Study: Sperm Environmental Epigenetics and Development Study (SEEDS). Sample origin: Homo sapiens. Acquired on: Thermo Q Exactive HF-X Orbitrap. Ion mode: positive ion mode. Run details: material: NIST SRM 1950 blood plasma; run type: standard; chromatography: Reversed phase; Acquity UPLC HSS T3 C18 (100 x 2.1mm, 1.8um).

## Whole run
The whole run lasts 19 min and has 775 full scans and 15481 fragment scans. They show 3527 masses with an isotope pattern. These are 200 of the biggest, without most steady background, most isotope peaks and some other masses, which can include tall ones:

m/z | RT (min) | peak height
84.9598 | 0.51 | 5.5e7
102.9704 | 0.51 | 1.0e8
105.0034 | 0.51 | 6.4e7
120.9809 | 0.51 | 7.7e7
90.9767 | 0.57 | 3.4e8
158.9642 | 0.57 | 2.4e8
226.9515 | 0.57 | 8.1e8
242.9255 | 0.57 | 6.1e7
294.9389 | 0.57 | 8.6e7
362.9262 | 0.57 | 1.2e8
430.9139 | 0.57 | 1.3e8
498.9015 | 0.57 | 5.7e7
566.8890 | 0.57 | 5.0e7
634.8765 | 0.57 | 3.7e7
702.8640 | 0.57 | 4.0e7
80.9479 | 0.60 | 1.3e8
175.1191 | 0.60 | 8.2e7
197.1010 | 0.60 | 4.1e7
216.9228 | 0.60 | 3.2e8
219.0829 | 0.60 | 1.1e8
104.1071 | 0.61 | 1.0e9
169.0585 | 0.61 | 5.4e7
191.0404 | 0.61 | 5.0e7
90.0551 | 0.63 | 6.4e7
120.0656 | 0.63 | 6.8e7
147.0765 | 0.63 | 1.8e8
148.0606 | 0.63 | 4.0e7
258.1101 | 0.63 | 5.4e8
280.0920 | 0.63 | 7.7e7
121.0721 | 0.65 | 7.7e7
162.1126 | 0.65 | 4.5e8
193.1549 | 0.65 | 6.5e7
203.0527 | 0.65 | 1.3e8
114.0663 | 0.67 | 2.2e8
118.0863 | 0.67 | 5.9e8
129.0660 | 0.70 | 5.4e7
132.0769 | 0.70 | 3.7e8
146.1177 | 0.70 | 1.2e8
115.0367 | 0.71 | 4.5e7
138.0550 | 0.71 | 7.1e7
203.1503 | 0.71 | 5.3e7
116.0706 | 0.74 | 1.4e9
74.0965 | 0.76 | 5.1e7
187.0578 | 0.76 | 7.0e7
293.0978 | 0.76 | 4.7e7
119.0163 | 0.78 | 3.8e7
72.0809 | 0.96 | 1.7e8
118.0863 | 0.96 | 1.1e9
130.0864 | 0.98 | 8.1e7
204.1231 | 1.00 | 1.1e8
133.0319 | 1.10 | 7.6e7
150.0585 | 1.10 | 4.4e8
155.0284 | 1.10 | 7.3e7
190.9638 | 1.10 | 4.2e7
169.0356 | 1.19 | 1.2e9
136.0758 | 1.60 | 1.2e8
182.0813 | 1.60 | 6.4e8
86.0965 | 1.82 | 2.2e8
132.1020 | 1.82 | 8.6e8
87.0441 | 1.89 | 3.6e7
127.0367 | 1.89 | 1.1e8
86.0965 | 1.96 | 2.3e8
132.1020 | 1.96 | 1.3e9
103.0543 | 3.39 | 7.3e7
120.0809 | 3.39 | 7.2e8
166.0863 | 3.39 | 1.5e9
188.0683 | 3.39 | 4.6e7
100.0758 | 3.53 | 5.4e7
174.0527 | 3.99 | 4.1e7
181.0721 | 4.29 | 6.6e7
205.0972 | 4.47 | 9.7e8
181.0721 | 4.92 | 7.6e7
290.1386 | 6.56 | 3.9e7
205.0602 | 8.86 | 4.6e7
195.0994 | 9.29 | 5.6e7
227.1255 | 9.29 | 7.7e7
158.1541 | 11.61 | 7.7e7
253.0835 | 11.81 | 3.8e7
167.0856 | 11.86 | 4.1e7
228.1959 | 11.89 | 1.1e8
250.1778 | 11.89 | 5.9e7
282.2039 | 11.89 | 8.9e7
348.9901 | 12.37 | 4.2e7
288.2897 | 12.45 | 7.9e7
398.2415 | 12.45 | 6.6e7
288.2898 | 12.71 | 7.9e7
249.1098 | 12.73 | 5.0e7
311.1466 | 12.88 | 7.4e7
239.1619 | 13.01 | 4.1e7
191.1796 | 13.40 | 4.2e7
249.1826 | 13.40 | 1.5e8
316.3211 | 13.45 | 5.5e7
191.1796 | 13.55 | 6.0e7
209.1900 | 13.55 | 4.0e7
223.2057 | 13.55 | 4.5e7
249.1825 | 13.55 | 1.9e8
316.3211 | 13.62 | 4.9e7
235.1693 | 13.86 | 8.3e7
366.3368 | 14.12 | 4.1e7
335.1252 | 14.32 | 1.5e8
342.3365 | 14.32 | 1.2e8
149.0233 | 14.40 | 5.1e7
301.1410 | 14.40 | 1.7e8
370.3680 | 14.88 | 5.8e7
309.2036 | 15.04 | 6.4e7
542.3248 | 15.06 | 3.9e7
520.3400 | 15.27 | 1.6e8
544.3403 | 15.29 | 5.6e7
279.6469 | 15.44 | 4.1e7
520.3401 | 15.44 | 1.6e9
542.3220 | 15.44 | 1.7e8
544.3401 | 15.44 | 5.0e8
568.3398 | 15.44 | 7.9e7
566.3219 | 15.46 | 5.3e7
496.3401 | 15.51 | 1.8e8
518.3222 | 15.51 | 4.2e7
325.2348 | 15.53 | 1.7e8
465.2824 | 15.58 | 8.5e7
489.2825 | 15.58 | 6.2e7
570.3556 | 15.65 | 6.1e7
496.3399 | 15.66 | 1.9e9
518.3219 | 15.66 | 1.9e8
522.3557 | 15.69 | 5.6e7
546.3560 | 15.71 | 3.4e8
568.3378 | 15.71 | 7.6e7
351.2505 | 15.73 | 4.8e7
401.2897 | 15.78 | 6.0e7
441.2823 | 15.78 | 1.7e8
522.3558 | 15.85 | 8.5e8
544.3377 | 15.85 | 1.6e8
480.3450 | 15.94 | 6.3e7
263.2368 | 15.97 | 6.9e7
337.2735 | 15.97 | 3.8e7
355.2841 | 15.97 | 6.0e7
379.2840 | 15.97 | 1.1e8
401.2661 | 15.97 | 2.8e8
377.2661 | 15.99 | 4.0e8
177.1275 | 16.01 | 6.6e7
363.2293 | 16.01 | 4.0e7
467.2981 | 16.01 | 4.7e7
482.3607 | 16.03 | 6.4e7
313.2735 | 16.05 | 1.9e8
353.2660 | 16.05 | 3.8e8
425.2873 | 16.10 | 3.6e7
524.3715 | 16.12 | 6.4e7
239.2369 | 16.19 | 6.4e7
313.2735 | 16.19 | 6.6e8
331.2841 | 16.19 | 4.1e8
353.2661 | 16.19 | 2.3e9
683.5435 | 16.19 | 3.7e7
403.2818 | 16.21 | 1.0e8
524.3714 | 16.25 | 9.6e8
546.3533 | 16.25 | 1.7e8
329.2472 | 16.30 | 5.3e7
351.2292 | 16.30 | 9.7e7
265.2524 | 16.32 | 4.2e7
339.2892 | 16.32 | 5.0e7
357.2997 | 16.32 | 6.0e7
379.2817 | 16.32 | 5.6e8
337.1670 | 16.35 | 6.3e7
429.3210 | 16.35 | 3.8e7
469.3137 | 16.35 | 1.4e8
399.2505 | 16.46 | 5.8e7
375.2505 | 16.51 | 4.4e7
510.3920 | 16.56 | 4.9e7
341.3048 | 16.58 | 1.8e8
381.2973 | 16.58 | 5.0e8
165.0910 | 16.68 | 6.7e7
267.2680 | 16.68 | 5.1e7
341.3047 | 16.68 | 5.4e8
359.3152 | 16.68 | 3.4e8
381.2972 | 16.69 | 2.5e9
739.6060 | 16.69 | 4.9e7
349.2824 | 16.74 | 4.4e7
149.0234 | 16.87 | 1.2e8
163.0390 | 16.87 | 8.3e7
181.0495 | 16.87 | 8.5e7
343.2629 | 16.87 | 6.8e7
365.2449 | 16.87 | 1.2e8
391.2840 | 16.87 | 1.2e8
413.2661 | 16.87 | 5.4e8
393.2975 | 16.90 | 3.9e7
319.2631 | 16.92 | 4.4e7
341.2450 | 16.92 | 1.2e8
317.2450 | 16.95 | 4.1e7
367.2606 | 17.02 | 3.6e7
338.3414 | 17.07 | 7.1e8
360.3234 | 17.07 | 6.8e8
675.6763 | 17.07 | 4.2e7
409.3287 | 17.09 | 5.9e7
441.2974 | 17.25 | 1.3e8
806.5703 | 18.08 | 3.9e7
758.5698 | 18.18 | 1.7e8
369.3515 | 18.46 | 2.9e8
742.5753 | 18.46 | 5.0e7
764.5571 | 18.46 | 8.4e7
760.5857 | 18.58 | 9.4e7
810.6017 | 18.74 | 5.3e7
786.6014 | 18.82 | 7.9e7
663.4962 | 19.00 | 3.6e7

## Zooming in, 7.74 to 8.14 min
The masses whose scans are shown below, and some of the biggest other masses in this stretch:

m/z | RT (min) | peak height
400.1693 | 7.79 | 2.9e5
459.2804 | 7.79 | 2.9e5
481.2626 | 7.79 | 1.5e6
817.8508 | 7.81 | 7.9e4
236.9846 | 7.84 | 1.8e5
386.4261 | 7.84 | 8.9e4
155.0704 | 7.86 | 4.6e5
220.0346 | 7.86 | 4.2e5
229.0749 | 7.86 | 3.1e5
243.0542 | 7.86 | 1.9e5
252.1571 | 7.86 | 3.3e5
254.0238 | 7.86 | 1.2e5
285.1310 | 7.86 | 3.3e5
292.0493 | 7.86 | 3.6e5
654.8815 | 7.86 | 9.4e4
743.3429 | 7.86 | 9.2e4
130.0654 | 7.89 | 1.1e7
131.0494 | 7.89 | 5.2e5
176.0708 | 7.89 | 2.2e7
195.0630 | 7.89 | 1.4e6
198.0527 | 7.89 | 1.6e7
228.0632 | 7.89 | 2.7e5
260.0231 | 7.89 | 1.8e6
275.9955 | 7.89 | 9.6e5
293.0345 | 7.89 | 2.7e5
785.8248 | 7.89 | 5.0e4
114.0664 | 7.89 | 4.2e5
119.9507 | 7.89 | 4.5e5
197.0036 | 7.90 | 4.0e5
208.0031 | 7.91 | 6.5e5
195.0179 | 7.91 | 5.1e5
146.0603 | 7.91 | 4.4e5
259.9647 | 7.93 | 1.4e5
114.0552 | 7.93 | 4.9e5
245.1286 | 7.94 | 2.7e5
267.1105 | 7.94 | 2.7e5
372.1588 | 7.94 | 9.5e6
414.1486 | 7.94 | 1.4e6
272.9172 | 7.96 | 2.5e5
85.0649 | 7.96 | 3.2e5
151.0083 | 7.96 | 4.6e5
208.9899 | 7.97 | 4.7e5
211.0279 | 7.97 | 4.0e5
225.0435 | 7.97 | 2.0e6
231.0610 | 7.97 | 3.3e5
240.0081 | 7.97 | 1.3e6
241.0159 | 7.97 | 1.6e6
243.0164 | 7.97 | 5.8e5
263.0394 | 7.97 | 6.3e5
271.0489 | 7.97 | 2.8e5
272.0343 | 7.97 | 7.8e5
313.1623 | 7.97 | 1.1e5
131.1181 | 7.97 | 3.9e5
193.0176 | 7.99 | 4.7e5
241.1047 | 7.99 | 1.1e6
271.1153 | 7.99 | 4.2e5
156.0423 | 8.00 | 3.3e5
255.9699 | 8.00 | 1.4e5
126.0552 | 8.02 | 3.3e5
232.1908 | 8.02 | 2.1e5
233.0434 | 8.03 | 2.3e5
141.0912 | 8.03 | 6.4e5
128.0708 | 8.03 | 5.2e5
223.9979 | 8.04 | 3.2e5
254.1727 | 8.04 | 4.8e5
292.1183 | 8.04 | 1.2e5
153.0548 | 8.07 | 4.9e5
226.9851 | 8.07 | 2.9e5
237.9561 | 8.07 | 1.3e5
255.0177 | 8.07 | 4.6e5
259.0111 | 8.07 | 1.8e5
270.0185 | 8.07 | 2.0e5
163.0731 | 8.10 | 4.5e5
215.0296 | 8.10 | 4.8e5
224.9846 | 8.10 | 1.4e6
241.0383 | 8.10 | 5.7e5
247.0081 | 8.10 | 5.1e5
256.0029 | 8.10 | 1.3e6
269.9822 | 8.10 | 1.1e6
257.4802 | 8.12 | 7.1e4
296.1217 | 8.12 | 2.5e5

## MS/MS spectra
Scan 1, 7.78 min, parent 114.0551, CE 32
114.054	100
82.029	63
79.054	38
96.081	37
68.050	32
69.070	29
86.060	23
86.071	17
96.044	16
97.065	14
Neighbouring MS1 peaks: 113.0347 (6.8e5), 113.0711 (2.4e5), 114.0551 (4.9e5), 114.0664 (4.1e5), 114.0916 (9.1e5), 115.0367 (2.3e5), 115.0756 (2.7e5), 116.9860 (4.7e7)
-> C5H8NO2+; most likely C5H7NO2 as [M+H]+. No structure assigned. The spectrum may be mixed.

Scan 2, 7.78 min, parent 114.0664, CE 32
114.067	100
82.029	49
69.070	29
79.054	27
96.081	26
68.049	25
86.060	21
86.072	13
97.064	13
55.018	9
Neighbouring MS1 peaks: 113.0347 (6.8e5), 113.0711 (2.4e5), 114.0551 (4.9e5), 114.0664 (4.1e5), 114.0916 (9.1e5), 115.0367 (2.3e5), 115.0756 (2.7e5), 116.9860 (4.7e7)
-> Ion formula probably C4H8N3O+. The spectrum may be mixed.

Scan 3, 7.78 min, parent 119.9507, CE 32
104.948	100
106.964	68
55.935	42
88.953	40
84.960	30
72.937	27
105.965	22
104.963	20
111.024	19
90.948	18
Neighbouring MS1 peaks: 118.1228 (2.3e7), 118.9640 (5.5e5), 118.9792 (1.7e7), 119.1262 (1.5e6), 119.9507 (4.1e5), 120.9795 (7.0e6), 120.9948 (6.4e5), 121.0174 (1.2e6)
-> Reads as inorganic or metal-containing ion. The spectrum may be mixed.

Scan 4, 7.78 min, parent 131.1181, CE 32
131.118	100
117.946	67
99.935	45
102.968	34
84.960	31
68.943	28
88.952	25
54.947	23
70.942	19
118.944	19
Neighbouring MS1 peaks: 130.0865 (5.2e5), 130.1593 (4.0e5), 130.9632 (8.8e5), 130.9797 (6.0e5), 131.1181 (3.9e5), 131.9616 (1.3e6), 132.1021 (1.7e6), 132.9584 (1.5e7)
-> Reads as inorganic or metal-containing ion. The spectrum may be mixed.

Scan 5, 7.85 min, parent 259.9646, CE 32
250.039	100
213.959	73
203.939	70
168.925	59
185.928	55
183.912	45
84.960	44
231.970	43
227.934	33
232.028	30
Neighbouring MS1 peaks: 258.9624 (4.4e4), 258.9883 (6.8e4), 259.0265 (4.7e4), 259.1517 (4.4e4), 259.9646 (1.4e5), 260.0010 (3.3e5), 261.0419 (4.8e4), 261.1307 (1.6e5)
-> Reads as inorganic or metal-containing ion. The spectrum may be mixed.

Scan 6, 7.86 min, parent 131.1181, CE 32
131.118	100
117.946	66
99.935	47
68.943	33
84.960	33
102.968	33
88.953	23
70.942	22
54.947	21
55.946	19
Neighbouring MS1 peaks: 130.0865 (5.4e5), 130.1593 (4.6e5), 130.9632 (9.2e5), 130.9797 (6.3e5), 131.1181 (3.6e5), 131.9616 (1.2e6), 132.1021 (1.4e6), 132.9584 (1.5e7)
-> Reads as inorganic or metal-containing ion. The spectrum may be mixed.

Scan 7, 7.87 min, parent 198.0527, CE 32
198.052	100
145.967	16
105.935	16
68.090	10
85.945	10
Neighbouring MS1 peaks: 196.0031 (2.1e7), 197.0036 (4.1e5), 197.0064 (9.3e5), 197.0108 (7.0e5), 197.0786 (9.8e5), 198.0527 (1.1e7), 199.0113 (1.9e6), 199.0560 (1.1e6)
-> The ion is C10H9NNaO2+. This ion alone may not settle the call.

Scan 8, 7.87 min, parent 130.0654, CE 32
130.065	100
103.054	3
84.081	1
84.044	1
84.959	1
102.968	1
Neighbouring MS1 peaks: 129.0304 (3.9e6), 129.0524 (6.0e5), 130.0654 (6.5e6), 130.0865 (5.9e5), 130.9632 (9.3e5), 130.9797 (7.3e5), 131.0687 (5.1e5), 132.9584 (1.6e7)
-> Ion formula probably C9H8N+.

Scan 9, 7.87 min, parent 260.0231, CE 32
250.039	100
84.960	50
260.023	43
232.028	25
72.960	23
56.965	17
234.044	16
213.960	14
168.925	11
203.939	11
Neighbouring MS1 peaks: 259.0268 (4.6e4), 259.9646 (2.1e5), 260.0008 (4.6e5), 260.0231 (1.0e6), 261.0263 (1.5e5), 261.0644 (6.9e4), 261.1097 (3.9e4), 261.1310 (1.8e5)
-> Reads as calcium adduct ion (CaC11H10NO4+).

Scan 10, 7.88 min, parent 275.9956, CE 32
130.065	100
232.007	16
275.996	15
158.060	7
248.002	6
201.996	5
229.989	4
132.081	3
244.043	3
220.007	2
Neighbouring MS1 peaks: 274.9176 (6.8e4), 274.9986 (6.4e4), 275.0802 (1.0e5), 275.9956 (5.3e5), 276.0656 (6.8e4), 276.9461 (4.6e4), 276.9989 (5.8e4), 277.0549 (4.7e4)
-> Losses from the precursor: CO2 to 232.007.

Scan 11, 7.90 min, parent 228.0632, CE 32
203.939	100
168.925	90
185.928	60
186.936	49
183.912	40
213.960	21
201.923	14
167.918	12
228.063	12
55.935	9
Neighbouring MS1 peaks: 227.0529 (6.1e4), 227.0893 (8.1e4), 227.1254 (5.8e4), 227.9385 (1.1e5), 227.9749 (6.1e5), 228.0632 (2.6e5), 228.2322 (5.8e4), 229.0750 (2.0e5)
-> Reads as inorganic or metal-containing ion. The spectrum may be mixed.

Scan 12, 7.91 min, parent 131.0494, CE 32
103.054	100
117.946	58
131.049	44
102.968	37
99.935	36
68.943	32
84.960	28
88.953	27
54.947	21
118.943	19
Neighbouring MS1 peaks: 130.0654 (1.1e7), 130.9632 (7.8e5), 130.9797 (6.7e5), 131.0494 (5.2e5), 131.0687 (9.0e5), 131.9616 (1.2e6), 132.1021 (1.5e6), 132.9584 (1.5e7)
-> Ion formula probably C9H7O+. The call may need more than this one scan. The spectrum may be mixed.

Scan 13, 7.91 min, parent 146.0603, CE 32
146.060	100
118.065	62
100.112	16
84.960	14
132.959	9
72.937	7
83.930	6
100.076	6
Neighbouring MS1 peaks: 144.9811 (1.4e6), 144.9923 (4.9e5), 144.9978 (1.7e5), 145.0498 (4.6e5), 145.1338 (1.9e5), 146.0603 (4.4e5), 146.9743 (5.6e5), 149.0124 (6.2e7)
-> The ion is C9H8NO+.
Peak formulas, by exact mass: 146.060 C9H8NO+ precursor; 118.065 C8H8N+

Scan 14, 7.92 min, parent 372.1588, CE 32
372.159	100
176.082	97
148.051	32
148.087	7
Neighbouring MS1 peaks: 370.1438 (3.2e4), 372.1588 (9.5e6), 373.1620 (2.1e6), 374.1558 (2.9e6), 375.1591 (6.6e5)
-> C19H22ClN5O, seen as [M+H]+; assigned to Trazodone, O=c1n(CCCN2CCN(c3cccc(Cl)c3)CC2)nc2ccccn12.
Structure candidates for C19H22ClN5O [M+H]+, most likely first: Trazodone, O=c1n(CCCN2CCN(c3cccc(Cl)c3)CC2)nc2ccccn12: 100%; other: 0%
Peak formulas, by exact mass: 372.159 C19H23ClN5O+ precursor; 176.082 C9H10N3O+; 148.087 C8H10N3+; 148.051 C7H6N3O+

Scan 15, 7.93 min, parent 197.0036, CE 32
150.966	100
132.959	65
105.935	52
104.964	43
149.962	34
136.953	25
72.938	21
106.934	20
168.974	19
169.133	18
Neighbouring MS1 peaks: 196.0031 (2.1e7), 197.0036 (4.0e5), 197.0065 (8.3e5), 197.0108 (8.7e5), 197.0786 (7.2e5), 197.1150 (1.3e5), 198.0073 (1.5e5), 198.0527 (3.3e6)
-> Reads as inorganic or metal-containing ion. The spectrum may be mixed.

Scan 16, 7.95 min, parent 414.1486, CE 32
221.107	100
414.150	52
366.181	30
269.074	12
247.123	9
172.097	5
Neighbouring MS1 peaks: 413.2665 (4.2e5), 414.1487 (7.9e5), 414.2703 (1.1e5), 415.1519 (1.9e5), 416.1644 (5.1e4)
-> C21H24N3O4S+; most likely C21H23N3O4S as [M+H]+. No structure assigned.
Structure candidates for C21H23N3O4S [M+H]+, most likely first: O=C(O)COCCN1CCN(C2=Nc3ccccc3S(=O)c3ccccc32)CC1 (in silico): 20%; other: 80%
Peak formulas, by exact mass: 414.150 C21H24N3O4S+ precursor; 366.181 C21H24N3O3+; 269.074 C15H13N2OS+; 247.123 C17H15N2+; 221.107 C15H13N2+; 172.097 C8H14NO3+

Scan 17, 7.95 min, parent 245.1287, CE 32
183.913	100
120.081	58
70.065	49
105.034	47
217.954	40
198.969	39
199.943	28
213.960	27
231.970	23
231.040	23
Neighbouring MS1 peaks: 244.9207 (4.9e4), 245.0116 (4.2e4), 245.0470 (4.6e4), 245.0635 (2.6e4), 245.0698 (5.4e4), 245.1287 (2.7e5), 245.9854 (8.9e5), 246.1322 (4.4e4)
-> Small ions: 120.081 C8H10N+, 70.065 C4H8N+. Often a marker: 120.081 (phenylalanine immonium), 70.065 (proline immonium); isomers are possible.

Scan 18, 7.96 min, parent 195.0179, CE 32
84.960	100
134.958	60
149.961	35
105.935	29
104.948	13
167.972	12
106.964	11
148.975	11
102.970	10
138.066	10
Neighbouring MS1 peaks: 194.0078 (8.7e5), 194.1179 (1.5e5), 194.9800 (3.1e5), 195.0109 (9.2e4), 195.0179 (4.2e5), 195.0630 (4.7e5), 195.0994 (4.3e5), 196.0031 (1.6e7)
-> Reads as inorganic or metal-containing ion. The spectrum may be mixed.

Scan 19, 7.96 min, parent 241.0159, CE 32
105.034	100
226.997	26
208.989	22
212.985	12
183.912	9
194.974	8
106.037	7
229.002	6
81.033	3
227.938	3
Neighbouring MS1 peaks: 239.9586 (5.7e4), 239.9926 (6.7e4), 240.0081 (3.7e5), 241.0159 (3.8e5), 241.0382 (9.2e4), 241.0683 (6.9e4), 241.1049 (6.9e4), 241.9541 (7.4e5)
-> Losses from the precursor: C2H4 to 212.985, CH4O to 208.989.

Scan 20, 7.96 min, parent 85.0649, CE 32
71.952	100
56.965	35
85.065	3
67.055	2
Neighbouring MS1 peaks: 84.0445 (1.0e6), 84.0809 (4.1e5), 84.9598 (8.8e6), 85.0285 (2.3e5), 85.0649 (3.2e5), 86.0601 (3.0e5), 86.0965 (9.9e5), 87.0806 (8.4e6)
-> Ion formula probably C5H9O+. Possibly formed in the source. The spectrum may be mixed.

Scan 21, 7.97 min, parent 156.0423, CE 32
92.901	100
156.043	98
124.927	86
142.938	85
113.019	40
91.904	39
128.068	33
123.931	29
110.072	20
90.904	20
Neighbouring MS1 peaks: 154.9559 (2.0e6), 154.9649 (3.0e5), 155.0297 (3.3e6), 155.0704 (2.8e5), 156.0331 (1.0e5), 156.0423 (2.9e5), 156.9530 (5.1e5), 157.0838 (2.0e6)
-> Unassigned. The spectrum may be mixed.

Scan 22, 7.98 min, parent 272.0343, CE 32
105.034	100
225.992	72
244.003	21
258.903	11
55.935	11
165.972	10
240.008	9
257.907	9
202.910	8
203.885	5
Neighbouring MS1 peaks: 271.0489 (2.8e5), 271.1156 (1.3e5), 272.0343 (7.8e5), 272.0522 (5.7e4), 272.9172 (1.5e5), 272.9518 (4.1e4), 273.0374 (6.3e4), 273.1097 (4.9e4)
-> Reads as inorganic or metal-containing ion. A better scan would help confirm this.

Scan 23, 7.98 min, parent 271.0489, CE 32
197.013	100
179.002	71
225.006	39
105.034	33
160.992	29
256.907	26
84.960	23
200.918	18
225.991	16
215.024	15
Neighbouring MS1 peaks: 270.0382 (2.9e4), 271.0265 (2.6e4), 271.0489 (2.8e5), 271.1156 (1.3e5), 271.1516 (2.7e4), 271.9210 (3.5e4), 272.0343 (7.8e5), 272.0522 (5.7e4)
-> Losses from the precursor: C2H7N to 225.991, C2H6O to 225.006.

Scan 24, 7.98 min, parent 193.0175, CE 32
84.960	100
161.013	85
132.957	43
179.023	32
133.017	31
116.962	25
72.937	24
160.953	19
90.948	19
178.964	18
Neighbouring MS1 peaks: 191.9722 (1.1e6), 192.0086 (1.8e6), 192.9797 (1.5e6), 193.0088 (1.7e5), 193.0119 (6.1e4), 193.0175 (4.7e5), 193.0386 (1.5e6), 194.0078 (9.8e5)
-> Reads as inorganic or metal-containing ion. The spectrum may be mixed.

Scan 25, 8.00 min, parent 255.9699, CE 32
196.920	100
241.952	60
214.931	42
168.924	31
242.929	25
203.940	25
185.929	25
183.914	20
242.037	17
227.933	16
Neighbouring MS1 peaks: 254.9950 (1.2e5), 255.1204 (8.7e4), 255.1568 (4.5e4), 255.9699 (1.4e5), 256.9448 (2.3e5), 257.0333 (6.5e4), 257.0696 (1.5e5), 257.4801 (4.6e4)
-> Reads as inorganic or metal-containing ion.

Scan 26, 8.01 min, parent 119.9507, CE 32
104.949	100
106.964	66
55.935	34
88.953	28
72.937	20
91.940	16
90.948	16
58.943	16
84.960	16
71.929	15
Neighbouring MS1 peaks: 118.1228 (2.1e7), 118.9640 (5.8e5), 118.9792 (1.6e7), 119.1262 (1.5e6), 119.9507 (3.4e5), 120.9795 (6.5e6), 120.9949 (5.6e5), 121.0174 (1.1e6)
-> Reads as inorganic or metal-containing ion. The spectrum may be mixed.

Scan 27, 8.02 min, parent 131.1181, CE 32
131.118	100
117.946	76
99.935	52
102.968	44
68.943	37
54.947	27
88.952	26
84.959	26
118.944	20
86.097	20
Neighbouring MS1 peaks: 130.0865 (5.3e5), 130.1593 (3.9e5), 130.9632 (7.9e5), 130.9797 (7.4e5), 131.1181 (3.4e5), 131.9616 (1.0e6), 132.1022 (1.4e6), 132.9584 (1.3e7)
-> Reads as inorganic or metal-containing ion. The spectrum may be mixed.

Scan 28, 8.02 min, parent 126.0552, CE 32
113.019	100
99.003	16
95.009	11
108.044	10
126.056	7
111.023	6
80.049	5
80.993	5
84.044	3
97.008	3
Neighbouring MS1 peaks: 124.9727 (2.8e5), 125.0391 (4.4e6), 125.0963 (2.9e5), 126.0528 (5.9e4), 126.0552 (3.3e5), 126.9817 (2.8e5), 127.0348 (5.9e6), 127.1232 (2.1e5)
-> Ion formula probably C6H8NO2+. Some main peaks are unassigned, so the spectrum may be mixed. The spectrum may be mixed.

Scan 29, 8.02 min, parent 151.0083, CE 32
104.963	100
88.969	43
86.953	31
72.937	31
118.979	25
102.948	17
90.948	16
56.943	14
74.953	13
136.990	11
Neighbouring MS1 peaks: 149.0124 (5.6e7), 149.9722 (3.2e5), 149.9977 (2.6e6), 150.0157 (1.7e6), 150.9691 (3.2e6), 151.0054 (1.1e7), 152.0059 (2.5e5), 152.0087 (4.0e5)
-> Reads as inorganic or metal-containing ion.

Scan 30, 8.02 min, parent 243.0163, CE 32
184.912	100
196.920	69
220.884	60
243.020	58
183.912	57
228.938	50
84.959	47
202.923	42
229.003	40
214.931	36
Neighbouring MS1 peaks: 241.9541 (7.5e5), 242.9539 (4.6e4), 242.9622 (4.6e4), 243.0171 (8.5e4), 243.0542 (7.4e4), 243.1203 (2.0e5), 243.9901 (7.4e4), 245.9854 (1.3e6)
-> Reads as inorganic or metal-containing ion. The spectrum may be mixed.

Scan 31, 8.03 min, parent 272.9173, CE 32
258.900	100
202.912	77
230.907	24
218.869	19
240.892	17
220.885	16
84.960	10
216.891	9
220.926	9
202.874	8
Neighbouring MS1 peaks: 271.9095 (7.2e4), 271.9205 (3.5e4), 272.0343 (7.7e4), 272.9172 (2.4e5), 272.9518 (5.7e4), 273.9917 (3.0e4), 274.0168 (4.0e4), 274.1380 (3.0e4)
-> Reads as inorganic or metal-containing ion.

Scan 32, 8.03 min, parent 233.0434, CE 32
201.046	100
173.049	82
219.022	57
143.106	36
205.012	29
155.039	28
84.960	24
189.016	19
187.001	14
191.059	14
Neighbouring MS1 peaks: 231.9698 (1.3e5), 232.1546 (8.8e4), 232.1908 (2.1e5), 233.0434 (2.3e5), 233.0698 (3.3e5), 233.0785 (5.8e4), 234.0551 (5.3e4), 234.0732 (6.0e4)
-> Not annotated. The spectrum may be mixed.

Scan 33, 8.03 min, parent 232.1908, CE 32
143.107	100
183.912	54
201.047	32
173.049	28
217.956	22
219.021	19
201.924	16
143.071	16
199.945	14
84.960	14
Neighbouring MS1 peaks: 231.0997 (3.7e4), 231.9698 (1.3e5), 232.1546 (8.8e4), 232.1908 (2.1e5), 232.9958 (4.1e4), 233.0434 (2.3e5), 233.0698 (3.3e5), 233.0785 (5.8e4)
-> Ion formula probably C12H26NO3+. Some main peaks are unassigned, so the spectrum may be mixed. The spectrum may be mixed.

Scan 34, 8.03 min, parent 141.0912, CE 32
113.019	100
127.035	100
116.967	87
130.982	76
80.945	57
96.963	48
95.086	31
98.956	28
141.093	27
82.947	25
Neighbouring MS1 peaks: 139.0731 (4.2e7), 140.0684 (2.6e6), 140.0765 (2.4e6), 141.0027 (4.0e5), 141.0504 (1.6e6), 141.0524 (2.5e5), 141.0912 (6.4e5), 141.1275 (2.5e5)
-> Ion formula probably C8H13O2+. The call may need more than this one scan. Some main peaks are unassigned, so the spectrum may be mixed. The spectrum may be mixed.

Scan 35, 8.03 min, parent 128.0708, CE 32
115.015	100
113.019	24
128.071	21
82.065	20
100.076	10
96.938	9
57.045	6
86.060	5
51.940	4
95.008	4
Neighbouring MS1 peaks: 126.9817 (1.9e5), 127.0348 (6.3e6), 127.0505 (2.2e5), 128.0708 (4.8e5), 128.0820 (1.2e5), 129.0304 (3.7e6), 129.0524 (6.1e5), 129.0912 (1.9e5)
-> The ion is C6H10NO2+. A better scan would help confirm this. Some main peaks are unassigned, so the spectrum may be mixed. The spectrum may be mixed.

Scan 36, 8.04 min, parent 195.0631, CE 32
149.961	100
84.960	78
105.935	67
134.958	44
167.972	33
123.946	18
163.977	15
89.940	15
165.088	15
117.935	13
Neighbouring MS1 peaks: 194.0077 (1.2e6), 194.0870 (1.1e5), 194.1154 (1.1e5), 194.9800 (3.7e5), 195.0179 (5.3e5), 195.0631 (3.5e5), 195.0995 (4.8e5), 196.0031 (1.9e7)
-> Reads as inorganic or metal-containing ion. The spectrum may be mixed.

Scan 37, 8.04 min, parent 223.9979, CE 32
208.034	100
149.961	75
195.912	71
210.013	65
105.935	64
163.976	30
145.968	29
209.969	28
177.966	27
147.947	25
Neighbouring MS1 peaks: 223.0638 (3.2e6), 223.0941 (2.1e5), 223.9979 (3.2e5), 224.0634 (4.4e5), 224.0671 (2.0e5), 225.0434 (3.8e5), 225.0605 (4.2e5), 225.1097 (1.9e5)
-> Reads as inorganic or metal-containing ion. The spectrum may be mixed.

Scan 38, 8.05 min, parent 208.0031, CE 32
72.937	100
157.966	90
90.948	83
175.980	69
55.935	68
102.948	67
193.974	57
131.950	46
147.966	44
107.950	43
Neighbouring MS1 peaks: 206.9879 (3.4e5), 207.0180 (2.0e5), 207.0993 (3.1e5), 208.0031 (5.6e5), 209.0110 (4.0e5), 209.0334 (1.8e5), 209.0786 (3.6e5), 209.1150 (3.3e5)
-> Reads as inorganic or metal-containing ion.

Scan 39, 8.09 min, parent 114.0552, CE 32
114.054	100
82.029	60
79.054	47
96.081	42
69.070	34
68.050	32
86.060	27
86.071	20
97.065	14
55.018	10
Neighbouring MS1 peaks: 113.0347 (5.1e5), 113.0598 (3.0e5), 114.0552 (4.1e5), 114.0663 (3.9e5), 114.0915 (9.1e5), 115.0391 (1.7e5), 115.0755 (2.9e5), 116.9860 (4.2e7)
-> C5H8NO2+; most likely C5H7NO2 as [M+H]+. No structure assigned. The spectrum may be mixed.

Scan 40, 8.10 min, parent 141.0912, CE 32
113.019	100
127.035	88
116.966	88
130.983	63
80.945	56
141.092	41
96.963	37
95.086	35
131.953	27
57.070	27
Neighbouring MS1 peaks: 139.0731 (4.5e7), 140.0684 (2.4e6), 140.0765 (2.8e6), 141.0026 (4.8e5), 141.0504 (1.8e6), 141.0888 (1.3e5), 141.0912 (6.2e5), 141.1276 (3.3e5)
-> Ion formula probably C8H13O2+. The call may need more than this one scan. Some main peaks are unassigned, so the spectrum may be mixed. The spectrum may be mixed.

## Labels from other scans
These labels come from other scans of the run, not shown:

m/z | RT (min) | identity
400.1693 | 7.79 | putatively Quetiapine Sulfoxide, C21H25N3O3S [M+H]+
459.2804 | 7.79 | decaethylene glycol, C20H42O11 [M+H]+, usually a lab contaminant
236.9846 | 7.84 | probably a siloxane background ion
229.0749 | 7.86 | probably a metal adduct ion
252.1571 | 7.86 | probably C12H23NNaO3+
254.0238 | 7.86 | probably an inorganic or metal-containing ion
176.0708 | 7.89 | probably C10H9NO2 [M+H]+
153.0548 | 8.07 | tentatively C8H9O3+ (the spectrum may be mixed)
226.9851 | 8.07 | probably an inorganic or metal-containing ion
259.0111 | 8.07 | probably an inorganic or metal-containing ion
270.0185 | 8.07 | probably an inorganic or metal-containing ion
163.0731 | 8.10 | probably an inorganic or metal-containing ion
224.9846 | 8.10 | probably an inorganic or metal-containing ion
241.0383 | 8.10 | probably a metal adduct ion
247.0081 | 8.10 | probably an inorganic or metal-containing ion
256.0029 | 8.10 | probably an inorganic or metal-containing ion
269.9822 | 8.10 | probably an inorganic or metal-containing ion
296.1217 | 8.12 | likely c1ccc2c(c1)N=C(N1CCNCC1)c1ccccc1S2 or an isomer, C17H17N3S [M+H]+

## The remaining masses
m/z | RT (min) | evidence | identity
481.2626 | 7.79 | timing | probably [M+Na]+ of the molecule that gives 459.2804 (decaethylene glycol), usually a lab contaminant
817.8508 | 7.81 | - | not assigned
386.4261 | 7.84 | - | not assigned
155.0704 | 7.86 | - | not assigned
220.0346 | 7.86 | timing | probably [M+2Na-H]+ of the molecule that gives 176.0708 (C10H9NO2)
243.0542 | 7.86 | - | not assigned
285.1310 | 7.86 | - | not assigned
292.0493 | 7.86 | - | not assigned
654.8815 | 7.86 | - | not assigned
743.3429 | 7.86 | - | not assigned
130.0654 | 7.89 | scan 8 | tentatively C9H8N+
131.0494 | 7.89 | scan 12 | tentatively C9H7O+ (the spectrum may be mixed)
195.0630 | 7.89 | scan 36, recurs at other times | probably an inorganic or metal-containing ion (perhaps background, or a peak's tail)
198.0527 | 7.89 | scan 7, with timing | probably [M+Na]+ of the molecule that gives 176.0708 (C10H9NO2)
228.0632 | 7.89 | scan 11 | probably an inorganic or metal-containing ion
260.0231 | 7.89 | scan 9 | probably a calcium adduct ion
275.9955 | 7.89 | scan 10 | not assigned
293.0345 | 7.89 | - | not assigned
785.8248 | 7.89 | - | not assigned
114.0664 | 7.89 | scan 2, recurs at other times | tentatively C4H8N3O+ (the spectrum may be mixed) (perhaps background, or a peak's tail)
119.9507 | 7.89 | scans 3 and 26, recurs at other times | probably an inorganic or metal-containing ion (perhaps background, or a peak's tail)
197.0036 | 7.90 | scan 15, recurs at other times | probably an inorganic or metal-containing ion (perhaps background, or a peak's tail)
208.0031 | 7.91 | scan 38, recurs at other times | probably an inorganic or metal-containing ion (perhaps background, or a peak's tail)
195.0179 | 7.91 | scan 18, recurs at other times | probably an inorganic or metal-containing ion (perhaps background, or a peak's tail)
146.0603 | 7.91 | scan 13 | C9H8NO+
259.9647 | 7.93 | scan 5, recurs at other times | probably an inorganic or metal-containing ion (perhaps background, or a peak's tail)
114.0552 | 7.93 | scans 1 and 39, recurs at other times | probably C5H7NO2 [M+H]+ (the spectrum may be mixed) (perhaps background, or a peak's tail)
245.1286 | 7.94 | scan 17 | not assigned
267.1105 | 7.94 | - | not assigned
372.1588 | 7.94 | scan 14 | Trazodone, C19H22ClN5O [M+H]+
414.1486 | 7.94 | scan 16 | probably C21H23N3O4S [M+H]+
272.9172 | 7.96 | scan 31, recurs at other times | probably an inorganic or metal-containing ion (perhaps background, or a peak's tail)
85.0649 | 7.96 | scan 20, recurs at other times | tentatively C5H9O+ (the spectrum may be mixed) (perhaps background, or a peak's tail)
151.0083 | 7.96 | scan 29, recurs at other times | probably an inorganic or metal-containing ion (perhaps background, or a peak's tail)
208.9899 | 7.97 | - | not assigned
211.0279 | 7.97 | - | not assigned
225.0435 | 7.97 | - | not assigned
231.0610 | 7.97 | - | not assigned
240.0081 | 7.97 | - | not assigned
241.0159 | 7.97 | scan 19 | not assigned
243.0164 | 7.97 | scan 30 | probably an inorganic or metal-containing ion
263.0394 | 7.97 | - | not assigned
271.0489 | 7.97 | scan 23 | not assigned
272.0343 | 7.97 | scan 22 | probably an inorganic or metal-containing ion
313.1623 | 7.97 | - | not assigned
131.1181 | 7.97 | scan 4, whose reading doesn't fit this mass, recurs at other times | not assigned (perhaps background, or a peak's tail)
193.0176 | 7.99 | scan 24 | probably an inorganic or metal-containing ion
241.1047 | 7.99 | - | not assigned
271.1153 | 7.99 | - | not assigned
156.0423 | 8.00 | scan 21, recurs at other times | not assigned (perhaps background, or a peak's tail)
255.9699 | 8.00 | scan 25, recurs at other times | probably an inorganic or metal-containing ion (perhaps background, or a peak's tail)
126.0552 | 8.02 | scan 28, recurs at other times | tentatively C6H8NO2+ (the spectrum may be mixed) (perhaps background, or a peak's tail)
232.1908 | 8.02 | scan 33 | tentatively C12H26NO3+ (the spectrum may be mixed)
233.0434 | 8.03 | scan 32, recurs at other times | not assigned (perhaps background, or a peak's tail)
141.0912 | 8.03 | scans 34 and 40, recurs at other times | tentatively C8H13O2+ (the spectrum may be mixed) (perhaps background, or a peak's tail)
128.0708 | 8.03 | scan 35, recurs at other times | probably C6H10NO2+ (the spectrum may be mixed) (perhaps background, or a peak's tail)
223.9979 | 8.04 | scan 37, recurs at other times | probably an inorganic or metal-containing ion (perhaps background, or a peak's tail)
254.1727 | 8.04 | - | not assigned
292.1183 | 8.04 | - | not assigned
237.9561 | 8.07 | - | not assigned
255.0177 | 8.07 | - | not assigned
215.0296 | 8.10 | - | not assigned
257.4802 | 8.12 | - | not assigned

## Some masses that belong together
- At 7.79 min, 2 masses probably come from one molecule, decaethylene glycol (C20H42O11), usually a lab contaminant: 459.2804 [M+H]+ and 481.2626 [M+Na]+.
- At 7.89 min, 3 masses probably come from one molecule, C10H9NO2: 176.0708 [M+H]+, 198.0527 [M+Na]+ and 220.0346 [M+2Na-H]+.